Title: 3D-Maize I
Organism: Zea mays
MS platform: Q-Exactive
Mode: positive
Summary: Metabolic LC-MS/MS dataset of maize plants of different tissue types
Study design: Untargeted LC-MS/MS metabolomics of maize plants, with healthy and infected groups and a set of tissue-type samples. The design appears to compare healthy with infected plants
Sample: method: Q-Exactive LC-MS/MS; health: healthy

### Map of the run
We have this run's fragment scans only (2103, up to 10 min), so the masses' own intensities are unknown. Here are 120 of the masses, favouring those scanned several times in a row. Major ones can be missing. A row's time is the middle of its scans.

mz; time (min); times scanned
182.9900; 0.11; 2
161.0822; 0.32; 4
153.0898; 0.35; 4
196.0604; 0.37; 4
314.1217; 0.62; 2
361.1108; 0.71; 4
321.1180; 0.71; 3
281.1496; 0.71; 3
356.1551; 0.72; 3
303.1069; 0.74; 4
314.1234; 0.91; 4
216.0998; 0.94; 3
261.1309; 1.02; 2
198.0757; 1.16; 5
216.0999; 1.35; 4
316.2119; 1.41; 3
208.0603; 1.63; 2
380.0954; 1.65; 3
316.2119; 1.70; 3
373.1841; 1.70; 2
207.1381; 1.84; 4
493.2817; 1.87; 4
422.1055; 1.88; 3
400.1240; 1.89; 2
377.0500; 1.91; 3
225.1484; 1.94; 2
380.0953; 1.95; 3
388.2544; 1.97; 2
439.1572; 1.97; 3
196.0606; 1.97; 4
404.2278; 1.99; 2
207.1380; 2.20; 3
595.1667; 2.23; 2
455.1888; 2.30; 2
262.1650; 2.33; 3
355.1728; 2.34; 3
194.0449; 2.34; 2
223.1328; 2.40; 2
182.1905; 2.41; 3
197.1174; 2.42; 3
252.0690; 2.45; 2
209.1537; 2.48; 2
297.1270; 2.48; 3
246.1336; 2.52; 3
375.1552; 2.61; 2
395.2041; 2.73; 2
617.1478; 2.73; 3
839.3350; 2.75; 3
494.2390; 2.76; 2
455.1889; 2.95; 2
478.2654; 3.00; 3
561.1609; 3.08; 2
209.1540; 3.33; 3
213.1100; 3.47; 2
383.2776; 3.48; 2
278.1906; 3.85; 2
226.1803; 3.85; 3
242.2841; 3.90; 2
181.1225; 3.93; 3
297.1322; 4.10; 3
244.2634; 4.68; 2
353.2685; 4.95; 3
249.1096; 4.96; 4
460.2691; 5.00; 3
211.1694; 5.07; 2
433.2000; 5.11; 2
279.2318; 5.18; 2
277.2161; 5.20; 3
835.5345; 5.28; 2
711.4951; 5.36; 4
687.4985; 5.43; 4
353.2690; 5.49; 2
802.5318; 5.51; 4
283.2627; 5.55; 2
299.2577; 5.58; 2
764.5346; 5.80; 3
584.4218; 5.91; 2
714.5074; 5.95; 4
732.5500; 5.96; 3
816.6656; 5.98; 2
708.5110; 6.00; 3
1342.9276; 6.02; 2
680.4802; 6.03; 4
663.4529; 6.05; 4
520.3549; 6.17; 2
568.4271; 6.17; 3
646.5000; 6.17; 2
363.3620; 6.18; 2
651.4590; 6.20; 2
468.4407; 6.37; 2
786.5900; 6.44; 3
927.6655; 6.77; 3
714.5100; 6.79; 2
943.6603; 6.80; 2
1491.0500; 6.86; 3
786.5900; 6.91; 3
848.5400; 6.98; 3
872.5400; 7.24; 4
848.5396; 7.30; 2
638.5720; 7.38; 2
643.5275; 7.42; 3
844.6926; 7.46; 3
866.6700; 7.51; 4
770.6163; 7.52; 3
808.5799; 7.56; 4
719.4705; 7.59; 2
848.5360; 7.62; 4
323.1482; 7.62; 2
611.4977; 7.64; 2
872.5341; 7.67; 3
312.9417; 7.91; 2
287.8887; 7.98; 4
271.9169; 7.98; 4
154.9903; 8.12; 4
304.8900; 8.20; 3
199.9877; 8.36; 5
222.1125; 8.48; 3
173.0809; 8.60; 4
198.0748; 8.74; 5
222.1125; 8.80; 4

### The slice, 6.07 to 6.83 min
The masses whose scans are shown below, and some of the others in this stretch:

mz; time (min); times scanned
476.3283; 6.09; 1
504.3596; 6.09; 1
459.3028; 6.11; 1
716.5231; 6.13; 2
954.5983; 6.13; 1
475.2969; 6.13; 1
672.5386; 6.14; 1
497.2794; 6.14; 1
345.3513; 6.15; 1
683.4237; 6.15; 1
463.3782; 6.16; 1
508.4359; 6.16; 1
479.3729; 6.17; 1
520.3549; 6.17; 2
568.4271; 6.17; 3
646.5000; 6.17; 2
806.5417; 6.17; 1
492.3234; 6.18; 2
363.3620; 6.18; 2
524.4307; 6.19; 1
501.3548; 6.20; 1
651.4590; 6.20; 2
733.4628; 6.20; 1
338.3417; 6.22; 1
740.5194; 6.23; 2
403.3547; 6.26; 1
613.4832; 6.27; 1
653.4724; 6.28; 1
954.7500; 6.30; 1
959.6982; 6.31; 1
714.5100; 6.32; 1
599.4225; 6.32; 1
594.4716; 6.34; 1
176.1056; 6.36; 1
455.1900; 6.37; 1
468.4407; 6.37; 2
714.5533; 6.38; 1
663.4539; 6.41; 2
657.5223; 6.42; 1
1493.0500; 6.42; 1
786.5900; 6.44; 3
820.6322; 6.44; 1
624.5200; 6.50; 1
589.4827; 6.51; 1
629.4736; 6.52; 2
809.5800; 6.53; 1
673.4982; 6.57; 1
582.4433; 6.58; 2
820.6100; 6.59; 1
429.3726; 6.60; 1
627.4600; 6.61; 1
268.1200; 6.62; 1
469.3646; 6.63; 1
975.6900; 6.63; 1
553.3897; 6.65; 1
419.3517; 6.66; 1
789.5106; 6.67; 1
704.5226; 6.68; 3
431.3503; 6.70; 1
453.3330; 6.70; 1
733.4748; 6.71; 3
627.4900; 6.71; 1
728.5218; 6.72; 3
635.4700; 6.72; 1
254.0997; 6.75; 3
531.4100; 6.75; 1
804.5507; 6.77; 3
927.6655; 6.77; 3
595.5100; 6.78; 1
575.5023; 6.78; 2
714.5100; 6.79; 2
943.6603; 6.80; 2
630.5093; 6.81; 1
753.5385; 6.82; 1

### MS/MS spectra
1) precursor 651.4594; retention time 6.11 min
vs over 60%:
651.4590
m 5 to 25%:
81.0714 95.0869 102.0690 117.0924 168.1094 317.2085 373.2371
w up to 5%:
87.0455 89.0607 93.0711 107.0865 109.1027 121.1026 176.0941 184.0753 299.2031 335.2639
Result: Best ion formula, uncertain: C39H64NaO6+. This scan alone may not settle the call.

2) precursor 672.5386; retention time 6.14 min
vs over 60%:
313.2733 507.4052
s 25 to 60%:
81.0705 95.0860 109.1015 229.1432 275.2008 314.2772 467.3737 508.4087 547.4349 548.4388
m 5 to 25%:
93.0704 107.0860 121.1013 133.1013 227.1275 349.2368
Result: Ion C38H74NO8+, likely [M+NH4]+ of C38H70O8; structure open.

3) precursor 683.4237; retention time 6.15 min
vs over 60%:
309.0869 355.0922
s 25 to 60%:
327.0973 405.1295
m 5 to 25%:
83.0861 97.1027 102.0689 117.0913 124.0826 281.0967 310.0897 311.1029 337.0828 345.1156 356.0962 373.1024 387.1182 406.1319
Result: Small ions: 117.0913 C6H13O2+, 83.0861 C6H11+. Candidate ion formulas, none certain: C32H64N2O11P+ 0.20. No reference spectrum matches.

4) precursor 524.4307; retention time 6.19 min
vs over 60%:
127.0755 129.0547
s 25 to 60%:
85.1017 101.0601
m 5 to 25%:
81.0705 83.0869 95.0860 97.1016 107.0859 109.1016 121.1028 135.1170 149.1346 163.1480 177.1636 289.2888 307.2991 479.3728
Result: Best ion formula, uncertain: C31H58NO5+.
Peak formulas, by exact mass:
177.1636 C13H21+
163.1480 C12H19+
135.1170 C10H15+
129.0547 C6H9O3+
127.0755 C7H11O2+
109.1016 C8H13+
107.0859 C8H11+
101.0601 C5H9O2+
97.1016 C7H13+
95.0860 C7H11+
85.1017 C6H13+
81.0705 C6H9+

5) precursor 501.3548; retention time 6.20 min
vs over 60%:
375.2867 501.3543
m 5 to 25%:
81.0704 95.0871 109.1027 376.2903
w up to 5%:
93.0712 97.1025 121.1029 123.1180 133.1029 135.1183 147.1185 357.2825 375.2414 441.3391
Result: Best ion formula, uncertain: C29H50NaO5+. Another ion of the same compound would help confirm this.

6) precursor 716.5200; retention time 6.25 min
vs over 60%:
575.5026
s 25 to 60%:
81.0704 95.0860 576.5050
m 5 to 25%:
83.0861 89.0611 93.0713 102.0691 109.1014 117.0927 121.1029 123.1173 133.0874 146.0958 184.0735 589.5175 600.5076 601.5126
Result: Ion formula C39H75NO8P+; adduct and structure open. Class: Glycerophospholipids. This scan alone may not settle the call.
Peak formulas, by exact mass:
184.0735 C5H15NO4P+
123.1173 C9H15+
109.1014 C8H13+
95.0860 C7H11+
83.0861 C6H11+
81.0704 C6H9+

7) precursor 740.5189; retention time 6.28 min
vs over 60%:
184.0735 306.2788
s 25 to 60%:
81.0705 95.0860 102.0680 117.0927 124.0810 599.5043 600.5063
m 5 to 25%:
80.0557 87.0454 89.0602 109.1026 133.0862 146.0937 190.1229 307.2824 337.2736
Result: Best ion formula, uncertain: C39H76NNaO8P+.
Peak formulas, by exact mass:
599.5043 C37H68NaO4+
337.2736 C19H38NaO3+
306.2788 C18H37NNaO+
190.1229 C12H16NO+
146.0937 C8H13NNa+
109.1026 C8H13+
95.0860 C7H11+
81.0705 C6H9+

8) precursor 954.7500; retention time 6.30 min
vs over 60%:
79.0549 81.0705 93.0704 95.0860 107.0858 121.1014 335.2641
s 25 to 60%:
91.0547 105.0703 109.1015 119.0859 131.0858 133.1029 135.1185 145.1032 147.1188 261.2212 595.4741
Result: Small ions: 131.0858 C10H11+, 121.1014 C9H13+, 119.0859 C9H11+, 109.1015 C8H13+, 107.0858 C8H11+, 105.0703 C8H9+, 95.0860 C7H11+, 93.0704 C7H9+, 91.0547 C7H7+, 81.0705 C6H9+, 79.0549 C6H7+. Formula: undetermined. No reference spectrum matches.

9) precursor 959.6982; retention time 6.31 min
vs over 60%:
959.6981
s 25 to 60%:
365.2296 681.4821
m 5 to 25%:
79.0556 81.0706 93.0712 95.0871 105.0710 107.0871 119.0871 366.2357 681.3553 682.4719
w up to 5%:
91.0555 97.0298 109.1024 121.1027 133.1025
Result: Small ions: 105.0710 C8H9+, 81.0706 C6H9+. Formula: undetermined. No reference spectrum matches.

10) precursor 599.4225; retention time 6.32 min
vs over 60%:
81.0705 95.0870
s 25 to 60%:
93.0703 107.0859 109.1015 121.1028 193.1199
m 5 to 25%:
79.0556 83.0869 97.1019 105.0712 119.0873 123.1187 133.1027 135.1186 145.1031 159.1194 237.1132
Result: Small ions: 109.1015 C8H13+, 107.0859 C8H11+, 97.1019 C7H13+, 93.0703 C7H9+, 81.0705 C6H9+. Formula: undetermined. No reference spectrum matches.

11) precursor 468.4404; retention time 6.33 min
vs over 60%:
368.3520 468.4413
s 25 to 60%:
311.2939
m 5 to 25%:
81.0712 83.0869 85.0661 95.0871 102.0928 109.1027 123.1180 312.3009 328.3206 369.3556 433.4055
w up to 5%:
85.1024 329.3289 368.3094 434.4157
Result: Precursor loses H2O + NH3 to 433.4055. Small ions: 123.1180 C9H15+. Formula: undetermined. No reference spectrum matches.

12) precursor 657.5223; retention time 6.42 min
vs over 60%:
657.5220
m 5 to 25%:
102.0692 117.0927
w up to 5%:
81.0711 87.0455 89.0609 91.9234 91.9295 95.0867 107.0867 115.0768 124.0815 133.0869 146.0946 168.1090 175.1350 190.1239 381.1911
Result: Small ions: 133.0869 C6H13O3+. Formula: undetermined. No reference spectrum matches.

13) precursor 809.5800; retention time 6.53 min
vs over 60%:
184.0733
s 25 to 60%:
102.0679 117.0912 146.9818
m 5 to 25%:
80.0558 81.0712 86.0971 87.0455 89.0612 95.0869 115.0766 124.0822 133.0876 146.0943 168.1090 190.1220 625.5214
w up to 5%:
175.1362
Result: Best ion formula, uncertain: C45H82N2O8P+. Class: Glycerophospholipids.
Peak formulas, by exact mass:
184.0733 C5H15NO4P+
117.0912 C6H13O2+
115.0766 C6H11O2+
95.0869 C7H11+
86.0971 C5H12N+
81.0712 C6H9+

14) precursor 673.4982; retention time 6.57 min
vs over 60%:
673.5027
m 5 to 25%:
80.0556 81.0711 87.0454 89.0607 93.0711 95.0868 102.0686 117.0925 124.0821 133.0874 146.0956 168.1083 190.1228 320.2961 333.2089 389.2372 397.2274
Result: Best ion formula, uncertain: C39H70NaO7+. This scan alone may not settle the call.

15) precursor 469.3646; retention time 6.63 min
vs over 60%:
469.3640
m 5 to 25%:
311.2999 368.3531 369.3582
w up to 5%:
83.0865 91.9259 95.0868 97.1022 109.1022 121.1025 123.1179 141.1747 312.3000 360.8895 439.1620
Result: Small ions: 123.1179 C9H15+, 109.1022 C8H13+, 97.1022 C7H13+, 83.0865 C6H11+. Formula: undetermined. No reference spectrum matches.

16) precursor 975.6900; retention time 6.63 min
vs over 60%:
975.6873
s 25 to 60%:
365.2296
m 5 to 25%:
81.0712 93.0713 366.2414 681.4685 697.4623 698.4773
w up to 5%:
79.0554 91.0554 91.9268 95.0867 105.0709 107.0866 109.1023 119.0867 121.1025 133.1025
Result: Small ions: 107.0866 C8H11+, 105.0709 C8H9+. Formula: undetermined. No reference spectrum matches.

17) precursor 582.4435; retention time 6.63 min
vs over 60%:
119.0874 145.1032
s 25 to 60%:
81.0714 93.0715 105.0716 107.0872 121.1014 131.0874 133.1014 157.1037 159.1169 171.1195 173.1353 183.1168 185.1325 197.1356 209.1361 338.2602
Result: Small ions: 159.1169 C12H15+, 133.1014 C10H13+, 121.1014 C9H13+. Formula: undetermined. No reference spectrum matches.

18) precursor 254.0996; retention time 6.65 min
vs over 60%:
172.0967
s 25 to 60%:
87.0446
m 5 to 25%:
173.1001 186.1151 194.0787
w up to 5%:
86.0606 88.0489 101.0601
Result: [M+Na]+ of C10H17NO5; best candidate, uncertain: 2-[acetyl(2-acetyloxyethyl)amino]ethyl acetate, CC(=O)OCCN(CCOC(C)=O)C(C)=O. Class: Carboxylic acids and derivatives.
Structure candidates for C10H17NO5 [M+Na]+, most likely first:
2-[acetyl(2-acetyloxyethyl)amino]ethyl acetate, CC(=O)OCCN(CCOC(C)=O)C(C)=O, p=0.65
not listed, p=0.35
Peak formulas, by exact mass:
194.0787 C8H13NNaO3+ (C2H4O2 lost)
172.0967 C8H14NO3+ (C2H3NaO2 lost)
101.0601 C5H9O2+
87.0446 C4H7O2+

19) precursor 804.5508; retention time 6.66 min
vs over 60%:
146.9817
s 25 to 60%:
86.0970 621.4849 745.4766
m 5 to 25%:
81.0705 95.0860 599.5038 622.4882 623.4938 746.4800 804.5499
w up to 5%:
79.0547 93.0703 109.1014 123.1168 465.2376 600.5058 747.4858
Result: A weak lead: PC 36:4, C44H80NO8P, [M+Na]+.
Peak formulas, by exact mass:
804.5499 C44H80NNaO8P+ precursor
146.9817 C2H5NaO4P+
109.1014 C8H13+
95.0860 C7H11+
93.0703 C7H9+
86.0970 C5H12N+
81.0705 C6H9+

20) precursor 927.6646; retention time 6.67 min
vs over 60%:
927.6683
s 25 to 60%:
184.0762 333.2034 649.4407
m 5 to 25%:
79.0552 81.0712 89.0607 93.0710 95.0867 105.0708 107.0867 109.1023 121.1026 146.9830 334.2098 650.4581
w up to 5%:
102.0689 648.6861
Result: Small ions: 109.1023 C8H13+, 105.0708 C8H9+, 89.0607 C4H9O2+, 79.0552 C6H7+. Formula: undetermined. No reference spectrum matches.

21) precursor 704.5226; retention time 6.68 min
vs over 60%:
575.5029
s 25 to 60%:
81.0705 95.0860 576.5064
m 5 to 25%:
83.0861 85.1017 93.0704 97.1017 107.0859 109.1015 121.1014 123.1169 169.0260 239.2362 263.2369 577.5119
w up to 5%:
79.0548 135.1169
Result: Ion formula C38H75NO8P+; adduct and structure open. Class: Glycerophospholipids.
Peak formulas, by exact mass:
169.0260 C4H10O5P+
135.1169 C10H15+
123.1169 C9H15+
121.1014 C9H13+
109.1015 C8H13+
107.0859 C8H11+
97.1017 C7H13+
95.0860 C7H11+
93.0704 C7H9+
85.1017 C6H13+
83.0861 C6H11+
81.0705 C6H9+
79.0548 C6H7+

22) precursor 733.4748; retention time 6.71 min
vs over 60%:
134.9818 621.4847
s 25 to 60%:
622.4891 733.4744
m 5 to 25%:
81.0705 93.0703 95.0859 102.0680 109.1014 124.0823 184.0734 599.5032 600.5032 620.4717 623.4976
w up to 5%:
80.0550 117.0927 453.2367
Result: [M+Na]+ of C40H71O8P; a weak lead is CCCCCC=CCC=CCCCCCCCC(=O)OCC(COP(=O)(O)OC)OC(=O)CCCCCCCC=CCC=CCCCCC or something close to it. This scan alone may not settle the call.
Peak formulas, by exact mass:
733.4744 C40H71NaO8P+ precursor
599.5032 C37H68NaO4+
134.9818 CH5NaO4P+
109.1014 C8H13+
95.0859 C7H11+
93.0703 C7H9+
81.0705 C6H9+

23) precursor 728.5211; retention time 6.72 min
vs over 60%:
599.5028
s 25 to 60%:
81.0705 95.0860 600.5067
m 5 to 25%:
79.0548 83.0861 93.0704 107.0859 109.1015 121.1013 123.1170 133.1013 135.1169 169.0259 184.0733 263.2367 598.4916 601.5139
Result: Best ion formula, uncertain: C40H75NO8P+.
Peak formulas, by exact mass:
184.0733 C5H15NO4P+
169.0259 C4H10O5P+
135.1169 C10H15+
133.1013 C10H13+
123.1170 C9H15+
121.1013 C9H13+
109.1015 C8H13+
107.0859 C8H11+
95.0860 C7H11+
93.0704 C7H9+
83.0861 C6H11+
81.0705 C6H9+
79.0548 C6H7+

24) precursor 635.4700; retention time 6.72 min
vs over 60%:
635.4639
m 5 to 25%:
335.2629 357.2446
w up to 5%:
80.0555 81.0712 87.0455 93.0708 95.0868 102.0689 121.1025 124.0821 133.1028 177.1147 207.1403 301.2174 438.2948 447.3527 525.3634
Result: Small ions: 93.0708 C7H9+. Formula: undetermined. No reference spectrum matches.

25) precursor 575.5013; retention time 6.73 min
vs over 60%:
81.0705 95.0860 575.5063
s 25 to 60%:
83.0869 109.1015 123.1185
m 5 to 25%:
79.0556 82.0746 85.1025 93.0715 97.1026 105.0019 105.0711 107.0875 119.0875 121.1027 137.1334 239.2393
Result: Best ion formula, uncertain: C37H67O4+. The call may need more than this one scan.
Peak formulas, by exact mass:
575.5063 C37H67O4+ precursor
137.1334 C10H17+
109.1015 C8H13+
105.0711 C8H9+
95.0860 C7H11+
81.0705 C6H9+

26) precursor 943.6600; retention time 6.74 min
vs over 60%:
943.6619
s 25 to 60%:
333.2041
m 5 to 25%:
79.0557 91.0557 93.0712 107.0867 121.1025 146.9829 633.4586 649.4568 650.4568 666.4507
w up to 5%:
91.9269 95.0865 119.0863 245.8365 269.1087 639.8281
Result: Best ion formula, uncertain: C50H97NaO12P+.
Peak formulas, by exact mass:
943.6619 C50H97NaO12P+ precursor
333.2041 C18H30NaO4+
146.9829 C2H5NaO4P+
121.1025 C9H13+
119.0863 C9H11+
107.0867 C8H11+
95.0865 C7H11+
93.0712 C7H9+

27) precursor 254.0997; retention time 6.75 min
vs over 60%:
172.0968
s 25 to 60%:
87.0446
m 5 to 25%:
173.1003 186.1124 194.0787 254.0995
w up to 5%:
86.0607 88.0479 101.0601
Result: [M+Na]+ of C10H17NO5; best candidate, uncertain: 2-[acetyl(2-acetyloxyethyl)amino]ethyl acetate, CC(=O)OCCN(CCOC(C)=O)C(C)=O. Class: Carboxylic acids and derivatives.
Structure candidates for C10H17NO5 [M+Na]+, most likely first:
2-[acetyl(2-acetyloxyethyl)amino]ethyl acetate, CC(=O)OCCN(CCOC(C)=O)C(C)=O, p=0.65
not listed, p=0.35
Peak formulas, by exact mass:
254.0995 C10H17NNaO5+ precursor
194.0787 C8H13NNaO3+ (C2H4O2 lost)
186.1124 C9H16NO3+ (CHNaO2 lost)
172.0968 C8H14NO3+ (C2H3NaO2 lost)
101.0601 C5H9O2+
87.0446 C4H7O2+

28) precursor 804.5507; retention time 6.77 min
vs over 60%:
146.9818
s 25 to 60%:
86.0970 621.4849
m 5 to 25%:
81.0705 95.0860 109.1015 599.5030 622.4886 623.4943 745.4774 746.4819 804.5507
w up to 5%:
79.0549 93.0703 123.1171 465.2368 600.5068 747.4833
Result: A weak lead: PC 36:4, C44H80NO8P, [M+Na]+.
Peak formulas, by exact mass:
804.5507 C44H80NNaO8P+ precursor
599.5030 C37H68NaO4+
146.9818 C2H5NaO4P+
109.1015 C8H13+
95.0860 C7H11+
93.0703 C7H9+
86.0970 C5H12N+
81.0705 C6H9+

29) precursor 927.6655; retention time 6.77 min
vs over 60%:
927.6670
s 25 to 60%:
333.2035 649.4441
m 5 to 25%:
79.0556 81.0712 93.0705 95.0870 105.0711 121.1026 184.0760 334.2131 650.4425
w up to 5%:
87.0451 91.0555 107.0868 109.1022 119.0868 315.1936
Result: Best ion formula, uncertain: C57H92NaO8+.

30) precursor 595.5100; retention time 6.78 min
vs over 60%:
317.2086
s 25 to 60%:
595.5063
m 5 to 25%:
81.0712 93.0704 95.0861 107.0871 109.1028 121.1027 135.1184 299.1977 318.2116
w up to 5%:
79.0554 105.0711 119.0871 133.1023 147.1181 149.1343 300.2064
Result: Small ions: 95.0861 C7H11+, 93.0704 C7H9+. Formula: undetermined. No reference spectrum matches.

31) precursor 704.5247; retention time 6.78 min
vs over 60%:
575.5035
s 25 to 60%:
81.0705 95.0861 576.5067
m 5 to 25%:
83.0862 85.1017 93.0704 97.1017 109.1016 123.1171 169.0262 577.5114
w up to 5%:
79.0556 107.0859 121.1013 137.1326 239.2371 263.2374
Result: Ion C38H75NO8P+, likely [M+NH4]+ of C38H71O8P; structure open. Class: Glycerophospholipids.
Peak formulas, by exact mass:
575.5035 C37H67O4+
263.2374 C18H31O+
239.2371 C16H31O+
169.0262 C4H10O5P+
123.1171 C9H15+
121.1013 C9H13+
109.1016 C8H13+
107.0859 C8H11+
97.1017 C7H13+
95.0861 C7H11+
93.0704 C7H9+
85.1017 C6H13+
83.0862 C6H11+
81.0705 C6H9+

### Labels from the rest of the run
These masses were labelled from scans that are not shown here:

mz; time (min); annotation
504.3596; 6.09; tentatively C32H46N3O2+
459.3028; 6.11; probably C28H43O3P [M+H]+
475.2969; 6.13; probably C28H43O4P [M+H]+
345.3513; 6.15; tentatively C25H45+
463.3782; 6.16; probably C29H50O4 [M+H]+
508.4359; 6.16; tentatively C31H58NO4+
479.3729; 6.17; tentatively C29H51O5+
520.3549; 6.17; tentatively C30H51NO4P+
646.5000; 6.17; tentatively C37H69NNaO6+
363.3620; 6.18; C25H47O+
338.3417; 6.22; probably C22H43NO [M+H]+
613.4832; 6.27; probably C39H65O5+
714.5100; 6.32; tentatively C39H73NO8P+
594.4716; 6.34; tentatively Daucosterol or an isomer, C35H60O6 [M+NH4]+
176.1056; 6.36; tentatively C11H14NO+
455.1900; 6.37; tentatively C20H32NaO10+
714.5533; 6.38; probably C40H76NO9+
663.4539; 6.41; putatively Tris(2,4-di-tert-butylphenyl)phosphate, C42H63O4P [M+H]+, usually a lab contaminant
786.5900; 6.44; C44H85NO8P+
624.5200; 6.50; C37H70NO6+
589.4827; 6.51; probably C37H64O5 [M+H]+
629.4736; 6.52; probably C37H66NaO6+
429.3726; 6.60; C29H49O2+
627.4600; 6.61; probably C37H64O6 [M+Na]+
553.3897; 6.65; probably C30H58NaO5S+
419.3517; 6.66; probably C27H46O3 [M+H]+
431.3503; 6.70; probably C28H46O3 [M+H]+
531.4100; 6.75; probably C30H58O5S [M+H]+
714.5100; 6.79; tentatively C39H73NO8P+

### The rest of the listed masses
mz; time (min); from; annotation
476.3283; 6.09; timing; probably [M+NH4]+ of the molecule that gives 459.3028 (C28H43O3P)
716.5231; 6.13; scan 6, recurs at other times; probably C39H75NO8P+ (perhaps background, or a peak's tail)
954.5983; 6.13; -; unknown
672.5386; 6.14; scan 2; probably C38H70O8 [M+NH4]+
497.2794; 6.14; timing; probably [M+Na]+ of the molecule that gives 475.2969 (C28H43O4P)
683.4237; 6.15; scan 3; unknown
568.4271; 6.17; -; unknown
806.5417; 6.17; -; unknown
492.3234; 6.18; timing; probably [M+NH4]+ of the molecule that gives 475.2969 (C28H43O4P)
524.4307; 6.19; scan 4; tentatively C31H58NO5+
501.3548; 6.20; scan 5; tentatively C29H50NaO5+
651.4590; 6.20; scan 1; tentatively C39H64NaO6+
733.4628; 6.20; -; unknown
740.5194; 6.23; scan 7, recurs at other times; tentatively C39H76NNaO8P+ (perhaps background, or a peak's tail)
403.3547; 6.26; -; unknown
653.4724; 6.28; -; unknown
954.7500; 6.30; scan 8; unknown
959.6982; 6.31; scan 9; unknown
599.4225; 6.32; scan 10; unknown
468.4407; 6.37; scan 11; unknown
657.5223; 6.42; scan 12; unknown
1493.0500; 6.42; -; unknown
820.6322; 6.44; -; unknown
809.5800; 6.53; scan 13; tentatively C45H82N2O8P+
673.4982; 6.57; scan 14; tentatively C39H70NaO7+
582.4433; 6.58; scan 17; unknown
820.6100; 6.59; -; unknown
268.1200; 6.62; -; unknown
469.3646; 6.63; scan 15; unknown
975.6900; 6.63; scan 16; unknown
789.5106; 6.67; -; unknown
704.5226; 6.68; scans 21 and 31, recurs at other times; probably C38H71O8P [M+NH4]+ (perhaps background, or a peak's tail)
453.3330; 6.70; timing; probably [M+Na]+ of the molecule that gives 431.3503 (C28H46O3)
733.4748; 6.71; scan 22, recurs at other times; tentatively CCCCCC=CCC=CCCCCCCCC(=O)OCC(COP(=O)(O)OC)OC(=O)CCCCCCCC=CCC=CCCCCC or an isomer, C40H71O8P [M+Na]+ (perhaps background, or a peak's tail)
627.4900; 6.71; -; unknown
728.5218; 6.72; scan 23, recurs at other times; tentatively C40H75NO8P+ (perhaps background, or a peak's tail)
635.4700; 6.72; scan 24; unknown
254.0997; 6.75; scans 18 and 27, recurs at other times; tentatively 2-[acetyl(2-acetyloxyethyl)amino]ethyl acetate, C10H17NO5 [M+Na]+, usually a lab contaminant (perhaps background, or a peak's tail)
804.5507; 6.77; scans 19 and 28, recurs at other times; tentatively PC 36:4, C44H80NO8P [M+Na]+ (perhaps background, or a peak's tail)
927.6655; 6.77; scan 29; tentatively C57H92NaO8+
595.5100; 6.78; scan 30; unknown
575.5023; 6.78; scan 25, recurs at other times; tentatively C37H67O4+ (perhaps background, or a peak's tail)
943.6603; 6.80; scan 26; tentatively C50H97NaO12P+
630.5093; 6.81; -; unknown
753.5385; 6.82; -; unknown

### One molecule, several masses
- At 6.11 min, 2 masses probably come from one molecule, C28H43O3P: 459.3028 [M+H]+ and 476.3283 [M+NH4]+.
- At 6.13 min, 3 masses probably come from one molecule, C28H43O4P: 475.2969 [M+H]+, 497.2794 [M+Na]+ and 492.3234 [M+NH4]+.
- At 6.70 min, 2 masses probably come from one molecule, C28H46O3: 431.3503 [M+H]+ and 453.3330 [M+Na]+.